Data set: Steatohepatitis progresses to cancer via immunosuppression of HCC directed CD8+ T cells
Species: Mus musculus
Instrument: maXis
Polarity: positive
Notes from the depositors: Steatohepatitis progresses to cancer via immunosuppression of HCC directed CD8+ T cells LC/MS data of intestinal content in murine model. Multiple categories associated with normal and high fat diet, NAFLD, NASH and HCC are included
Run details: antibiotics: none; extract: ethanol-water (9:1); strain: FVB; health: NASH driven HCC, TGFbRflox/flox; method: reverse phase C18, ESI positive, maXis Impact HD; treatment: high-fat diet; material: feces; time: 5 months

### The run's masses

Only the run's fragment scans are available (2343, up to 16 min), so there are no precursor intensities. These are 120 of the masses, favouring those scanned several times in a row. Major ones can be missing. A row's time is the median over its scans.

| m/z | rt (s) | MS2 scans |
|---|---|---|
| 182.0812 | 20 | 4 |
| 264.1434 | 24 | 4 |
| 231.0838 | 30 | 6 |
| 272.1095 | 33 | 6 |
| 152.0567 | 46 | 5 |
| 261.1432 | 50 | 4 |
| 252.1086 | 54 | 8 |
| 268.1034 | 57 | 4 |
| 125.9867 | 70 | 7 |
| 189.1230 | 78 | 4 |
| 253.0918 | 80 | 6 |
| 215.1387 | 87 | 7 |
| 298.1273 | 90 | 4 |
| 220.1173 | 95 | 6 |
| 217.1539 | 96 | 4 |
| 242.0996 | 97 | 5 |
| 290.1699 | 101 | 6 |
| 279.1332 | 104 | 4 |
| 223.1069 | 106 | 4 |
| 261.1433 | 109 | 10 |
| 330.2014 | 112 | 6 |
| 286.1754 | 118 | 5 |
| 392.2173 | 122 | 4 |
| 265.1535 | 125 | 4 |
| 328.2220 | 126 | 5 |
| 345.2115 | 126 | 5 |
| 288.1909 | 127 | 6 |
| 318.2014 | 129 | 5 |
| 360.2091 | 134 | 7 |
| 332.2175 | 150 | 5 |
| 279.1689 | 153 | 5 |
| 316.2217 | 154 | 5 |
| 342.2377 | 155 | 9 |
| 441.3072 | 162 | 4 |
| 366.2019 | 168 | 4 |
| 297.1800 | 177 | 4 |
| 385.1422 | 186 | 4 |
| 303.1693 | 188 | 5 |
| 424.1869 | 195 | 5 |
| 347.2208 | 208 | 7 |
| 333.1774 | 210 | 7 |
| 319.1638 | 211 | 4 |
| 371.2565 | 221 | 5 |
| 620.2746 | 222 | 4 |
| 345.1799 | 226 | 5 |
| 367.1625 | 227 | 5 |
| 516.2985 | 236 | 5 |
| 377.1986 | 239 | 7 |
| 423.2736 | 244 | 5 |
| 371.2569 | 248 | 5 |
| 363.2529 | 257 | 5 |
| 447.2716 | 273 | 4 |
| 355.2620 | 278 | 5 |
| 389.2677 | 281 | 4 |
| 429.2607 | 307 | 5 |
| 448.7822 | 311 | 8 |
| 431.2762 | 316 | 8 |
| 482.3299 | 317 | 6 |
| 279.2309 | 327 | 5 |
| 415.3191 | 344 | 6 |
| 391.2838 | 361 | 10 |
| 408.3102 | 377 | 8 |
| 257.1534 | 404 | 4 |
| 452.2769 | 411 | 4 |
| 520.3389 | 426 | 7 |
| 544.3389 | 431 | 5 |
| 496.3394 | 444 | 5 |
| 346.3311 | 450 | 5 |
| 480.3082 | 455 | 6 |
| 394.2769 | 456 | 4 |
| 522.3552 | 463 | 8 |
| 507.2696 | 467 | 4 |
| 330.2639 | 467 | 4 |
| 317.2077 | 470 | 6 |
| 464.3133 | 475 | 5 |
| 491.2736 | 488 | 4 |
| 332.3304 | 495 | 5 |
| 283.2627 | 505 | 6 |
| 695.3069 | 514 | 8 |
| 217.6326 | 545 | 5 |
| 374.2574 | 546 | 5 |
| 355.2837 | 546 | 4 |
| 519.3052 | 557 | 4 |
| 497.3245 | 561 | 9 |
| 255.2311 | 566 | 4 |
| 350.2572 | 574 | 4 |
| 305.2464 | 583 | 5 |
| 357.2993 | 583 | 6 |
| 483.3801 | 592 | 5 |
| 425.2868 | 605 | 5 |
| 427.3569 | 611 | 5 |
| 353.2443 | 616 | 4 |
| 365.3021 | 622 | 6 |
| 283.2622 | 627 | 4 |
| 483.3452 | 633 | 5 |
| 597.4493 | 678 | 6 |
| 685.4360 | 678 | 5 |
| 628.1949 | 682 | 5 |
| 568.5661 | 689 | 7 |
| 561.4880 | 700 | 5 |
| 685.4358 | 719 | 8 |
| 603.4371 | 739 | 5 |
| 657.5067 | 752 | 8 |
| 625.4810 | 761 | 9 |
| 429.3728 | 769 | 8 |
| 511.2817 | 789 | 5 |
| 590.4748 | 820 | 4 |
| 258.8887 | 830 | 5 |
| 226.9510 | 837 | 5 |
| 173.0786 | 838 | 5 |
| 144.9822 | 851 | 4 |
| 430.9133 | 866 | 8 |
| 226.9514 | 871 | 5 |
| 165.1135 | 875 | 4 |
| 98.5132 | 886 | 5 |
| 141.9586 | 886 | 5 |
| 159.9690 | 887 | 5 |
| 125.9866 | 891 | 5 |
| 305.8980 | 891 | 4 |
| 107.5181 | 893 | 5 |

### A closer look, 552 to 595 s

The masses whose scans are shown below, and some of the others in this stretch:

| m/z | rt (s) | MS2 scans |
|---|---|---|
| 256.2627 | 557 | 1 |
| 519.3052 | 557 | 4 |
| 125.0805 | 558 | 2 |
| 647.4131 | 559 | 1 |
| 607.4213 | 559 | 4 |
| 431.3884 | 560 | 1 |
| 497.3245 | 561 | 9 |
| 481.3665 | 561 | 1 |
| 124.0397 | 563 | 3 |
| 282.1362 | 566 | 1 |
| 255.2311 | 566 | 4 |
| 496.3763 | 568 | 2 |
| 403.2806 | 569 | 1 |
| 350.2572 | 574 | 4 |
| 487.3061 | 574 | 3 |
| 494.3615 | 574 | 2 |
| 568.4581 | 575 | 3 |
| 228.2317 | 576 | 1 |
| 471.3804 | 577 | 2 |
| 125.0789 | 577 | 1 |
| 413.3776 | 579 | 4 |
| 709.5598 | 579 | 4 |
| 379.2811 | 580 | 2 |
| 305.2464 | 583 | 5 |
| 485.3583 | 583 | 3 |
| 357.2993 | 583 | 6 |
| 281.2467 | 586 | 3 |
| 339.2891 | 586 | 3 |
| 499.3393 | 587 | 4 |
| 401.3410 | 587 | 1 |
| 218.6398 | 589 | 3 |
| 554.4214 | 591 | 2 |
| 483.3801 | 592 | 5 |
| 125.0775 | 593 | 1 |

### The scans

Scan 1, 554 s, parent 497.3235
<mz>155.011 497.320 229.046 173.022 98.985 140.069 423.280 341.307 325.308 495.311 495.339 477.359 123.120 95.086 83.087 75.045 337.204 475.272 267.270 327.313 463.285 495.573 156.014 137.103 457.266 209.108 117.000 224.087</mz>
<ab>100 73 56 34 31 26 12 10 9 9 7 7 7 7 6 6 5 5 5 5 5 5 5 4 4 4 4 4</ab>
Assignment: Tentatively the lipid LPG O-18:1 (C24H49O8P, [M+H]+). (p = 0.65).
Peaks: 95.086: C7H11+; 98.985: H4O4P+; 155.011: C3H8O5P+; 173.022: C3H10O6P+; 229.046: C6H14O7P+; 267.270: C18H35O+; 325.308: C21H41O2+; 341.307: C21H41O3+; 463.285: C23H44O7P+; 497.320: precursor

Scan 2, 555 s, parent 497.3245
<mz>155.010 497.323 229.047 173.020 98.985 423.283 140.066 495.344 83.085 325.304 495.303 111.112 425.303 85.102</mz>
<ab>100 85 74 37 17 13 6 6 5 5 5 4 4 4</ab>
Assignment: Likely the lipid LPG O-18:1 (C24H49O8P, [M+H]+). (p = 0.88).
Peaks: 83.085: C6H11+; 85.102: C6H13+; 98.985: H4O4P+; 155.010: C3H8O5P+; 173.020: C3H10O6P+; 229.047: C6H14O7P+; 425.303: C21H46O6P+ (loss of C3H4O2); 497.323: precursor

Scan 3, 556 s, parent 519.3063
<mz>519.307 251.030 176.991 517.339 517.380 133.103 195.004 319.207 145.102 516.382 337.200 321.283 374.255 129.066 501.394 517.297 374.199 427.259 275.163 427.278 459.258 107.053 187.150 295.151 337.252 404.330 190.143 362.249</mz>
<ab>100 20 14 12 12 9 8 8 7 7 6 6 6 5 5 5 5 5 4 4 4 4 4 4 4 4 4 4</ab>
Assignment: Elutes with scan 2, and together they fit one molecule, C24H49O8P, as [M+H]+ there and [M+Na]+ here. The ion is then C24H49NaO8P+.

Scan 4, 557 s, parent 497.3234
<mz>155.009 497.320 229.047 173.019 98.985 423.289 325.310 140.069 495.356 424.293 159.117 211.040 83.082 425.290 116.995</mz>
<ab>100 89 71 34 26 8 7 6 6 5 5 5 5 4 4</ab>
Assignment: Likely the lipid LPG O-18:1 (C24H49O8P, [M+H]+). (p = 0.88).
Peaks: 98.985: H4O4P+; 155.009: C3H8O5P+; 159.117: C12H15+; 229.047: C6H14O7P+; 325.310: C21H41O2+; 423.289: C21H44O6P+ (loss of C3H6O2); 497.320: precursor

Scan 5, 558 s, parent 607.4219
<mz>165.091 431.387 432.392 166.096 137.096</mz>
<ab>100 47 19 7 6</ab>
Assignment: Likely formula C35H58O8 ([M+H]+, ion C35H59O8+). (p = 0.79). Likely class: Prenol lipids.
Peaks: 137.096: C9H13O+; 165.091: C10H13O2+; 431.387: C29H51O2+
Candidates for C35H58O8 [M+H]+, with the chance of each: Cc1c(C)c2c(c(C)c1OC1OC(C(=O)O)C(O)C(O)C1O)CCC(C)(CCCC(C)CCCC(C)CCCC(C)C)O2 (in silico), p=0.20; not listed, p=0.80

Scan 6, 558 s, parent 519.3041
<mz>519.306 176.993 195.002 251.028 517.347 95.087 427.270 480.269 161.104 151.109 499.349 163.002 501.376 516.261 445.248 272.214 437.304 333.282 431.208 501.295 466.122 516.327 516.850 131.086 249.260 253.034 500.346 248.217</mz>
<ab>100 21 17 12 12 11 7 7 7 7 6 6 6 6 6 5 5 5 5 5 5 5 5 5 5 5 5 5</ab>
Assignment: Appears at about the same time as scan 2, and together they fit one molecule, C24H49O8P, as [M+H]+ there and [M+Na]+ here. From this scan alone: Neutral losses: H2O to 501.295. Low-mass fragments fit 131.086 C10H11+. Formula: undetermined. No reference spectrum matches.

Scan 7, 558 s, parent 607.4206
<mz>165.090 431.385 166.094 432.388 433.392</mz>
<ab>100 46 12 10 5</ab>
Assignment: Likely formula C35H58O8 ([M+H]+, ion C35H59O8+). A better scan would help confirm this. (p = 0.75).
Peaks: 165.090: C10H13O2+

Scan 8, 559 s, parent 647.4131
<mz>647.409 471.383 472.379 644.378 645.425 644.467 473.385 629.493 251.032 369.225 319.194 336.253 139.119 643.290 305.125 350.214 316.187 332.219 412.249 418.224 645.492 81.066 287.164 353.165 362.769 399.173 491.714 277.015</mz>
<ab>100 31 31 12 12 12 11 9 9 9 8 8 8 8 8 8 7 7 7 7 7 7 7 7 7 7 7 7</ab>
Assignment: Neutral losses: C6H8O6 to 471.383. Formula: undetermined. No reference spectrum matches.

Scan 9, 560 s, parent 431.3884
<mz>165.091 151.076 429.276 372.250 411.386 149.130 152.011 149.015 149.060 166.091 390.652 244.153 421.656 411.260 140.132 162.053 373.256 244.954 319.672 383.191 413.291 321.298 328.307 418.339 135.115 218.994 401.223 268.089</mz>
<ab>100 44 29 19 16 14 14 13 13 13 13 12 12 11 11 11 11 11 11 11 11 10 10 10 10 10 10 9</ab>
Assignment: Tentative composition C29H51O2+. Some main peaks are unassigned, so the spectrum may be mixed.

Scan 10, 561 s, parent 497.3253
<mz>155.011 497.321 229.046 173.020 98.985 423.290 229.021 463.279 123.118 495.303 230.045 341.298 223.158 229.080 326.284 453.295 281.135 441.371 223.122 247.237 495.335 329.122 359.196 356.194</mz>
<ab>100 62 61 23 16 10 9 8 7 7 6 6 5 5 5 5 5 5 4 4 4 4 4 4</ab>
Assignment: Likely the lipid LPG O-18:1 (C24H49O8P, [M+H]+). (p = 0.84).
Peaks: 98.985: H4O4P+; 123.118: C9H15+; 155.011: C3H8O5P+; 173.020: C3H10O6P+; 229.046: C6H14O7P+; 423.290: C21H44O6P+ (loss of C3H6O2); 453.295: C22H46O7P+ (loss of C2H4O); 463.279: C23H44O7P+; 497.321: precursor

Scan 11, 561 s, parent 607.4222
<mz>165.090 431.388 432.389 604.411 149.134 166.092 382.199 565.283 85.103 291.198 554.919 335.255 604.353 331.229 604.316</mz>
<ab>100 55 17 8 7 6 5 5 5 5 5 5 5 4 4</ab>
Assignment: Tentative composition C35H59O8+. (p = 0.59).
Peaks: 165.090: C10H13O2+; 331.229: C21H31O3+; 431.388: C29H51O2+

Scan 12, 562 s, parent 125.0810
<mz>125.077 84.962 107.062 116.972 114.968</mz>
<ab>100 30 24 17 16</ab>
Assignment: Tentative composition C5H9N4+. A better scan would help confirm this.

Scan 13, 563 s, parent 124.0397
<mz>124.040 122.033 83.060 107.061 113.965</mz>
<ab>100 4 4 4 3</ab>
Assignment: Tentative composition C6H6NO2+.

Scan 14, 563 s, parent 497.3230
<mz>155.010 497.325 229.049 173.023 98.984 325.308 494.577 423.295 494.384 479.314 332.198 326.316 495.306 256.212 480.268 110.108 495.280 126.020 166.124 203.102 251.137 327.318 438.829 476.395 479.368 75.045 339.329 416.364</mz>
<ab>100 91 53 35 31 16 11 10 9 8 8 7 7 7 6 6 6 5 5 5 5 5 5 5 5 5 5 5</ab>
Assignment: Tentatively the lipid LPG O-18:1 (C24H49O8P, [M+H]+). A better scan would help confirm this. (p = 0.54).
Peaks: 75.045: C3H7O2+; 98.984: H4O4P+; 155.010: C3H8O5P+; 325.308: C21H41O2+; 479.314: C24H48O7P+ (loss of H2O); 497.325: precursor

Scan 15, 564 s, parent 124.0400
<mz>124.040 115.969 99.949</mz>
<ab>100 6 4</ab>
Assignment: Tentative composition C6H6NO2+. A better scan would help confirm this.

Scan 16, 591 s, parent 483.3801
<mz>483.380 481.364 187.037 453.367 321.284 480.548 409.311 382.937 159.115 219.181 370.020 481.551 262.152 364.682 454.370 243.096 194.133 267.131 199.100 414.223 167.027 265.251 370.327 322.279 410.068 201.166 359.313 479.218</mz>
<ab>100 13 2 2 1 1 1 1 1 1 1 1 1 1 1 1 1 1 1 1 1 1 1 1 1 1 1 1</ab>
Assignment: Tentative composition C30H52NaO3+.

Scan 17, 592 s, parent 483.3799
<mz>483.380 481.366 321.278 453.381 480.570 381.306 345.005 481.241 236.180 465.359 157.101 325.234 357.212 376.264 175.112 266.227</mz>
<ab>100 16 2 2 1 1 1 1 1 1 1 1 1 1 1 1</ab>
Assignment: Tentative composition C30H52NaO3+.

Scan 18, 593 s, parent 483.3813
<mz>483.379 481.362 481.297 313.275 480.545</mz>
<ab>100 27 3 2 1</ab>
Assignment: The ion is C30H52NaO3+. A better scan would help confirm this.

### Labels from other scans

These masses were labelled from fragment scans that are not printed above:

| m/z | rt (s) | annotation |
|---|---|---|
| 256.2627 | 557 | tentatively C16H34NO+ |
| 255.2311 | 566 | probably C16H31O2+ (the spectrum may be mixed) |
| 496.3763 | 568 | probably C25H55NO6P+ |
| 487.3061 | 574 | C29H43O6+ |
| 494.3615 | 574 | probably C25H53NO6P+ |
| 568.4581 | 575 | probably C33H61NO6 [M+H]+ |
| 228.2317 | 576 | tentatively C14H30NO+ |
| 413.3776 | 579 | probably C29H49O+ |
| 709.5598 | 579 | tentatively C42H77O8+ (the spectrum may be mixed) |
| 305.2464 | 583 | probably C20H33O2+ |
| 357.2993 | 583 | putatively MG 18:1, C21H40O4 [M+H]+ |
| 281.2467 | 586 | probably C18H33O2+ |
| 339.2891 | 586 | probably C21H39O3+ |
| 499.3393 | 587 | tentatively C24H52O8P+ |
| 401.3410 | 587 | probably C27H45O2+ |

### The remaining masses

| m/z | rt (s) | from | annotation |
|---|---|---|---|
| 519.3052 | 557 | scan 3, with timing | probably [M+Na]+ of the molecule that gives 497.3245 (likely LPG O-18:1) |
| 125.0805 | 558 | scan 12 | tentatively C5H9N4+ |
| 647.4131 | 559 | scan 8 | unassigned |
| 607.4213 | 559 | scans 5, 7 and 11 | probably C35H58O8 [M+H]+ |
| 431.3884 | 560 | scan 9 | tentatively C29H51O2+ (the spectrum may be mixed) |
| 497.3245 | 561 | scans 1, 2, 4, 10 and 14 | likely LPG O-18:1, C24H49O8P [M+H]+ |
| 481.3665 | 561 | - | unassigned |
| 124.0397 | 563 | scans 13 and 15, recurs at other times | tentatively C6H6NO2+ (perhaps background, or a peak's tail) |
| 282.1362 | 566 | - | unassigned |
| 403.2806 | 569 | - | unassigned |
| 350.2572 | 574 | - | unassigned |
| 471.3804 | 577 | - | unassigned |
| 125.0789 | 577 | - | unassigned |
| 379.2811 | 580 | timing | probably [M+Na]+ of the molecule that gives 357.2993 (putatively MG 18:1) |
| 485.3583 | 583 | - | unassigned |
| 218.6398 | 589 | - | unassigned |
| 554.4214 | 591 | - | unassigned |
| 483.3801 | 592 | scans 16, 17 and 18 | tentatively C30H52NaO3+ |
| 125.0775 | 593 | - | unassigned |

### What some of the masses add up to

- At 561 s, 2 masses probably come from one molecule, likely LPG O-18:1 (C24H49O8P): 497.3245 [M+H]+ and 519.3052 [M+Na]+.
- At 583 s, 2 masses probably come from one molecule, putatively MG 18:1 (C21H40O4): 357.2993 [M+H]+ and 379.2811 [M+Na]+.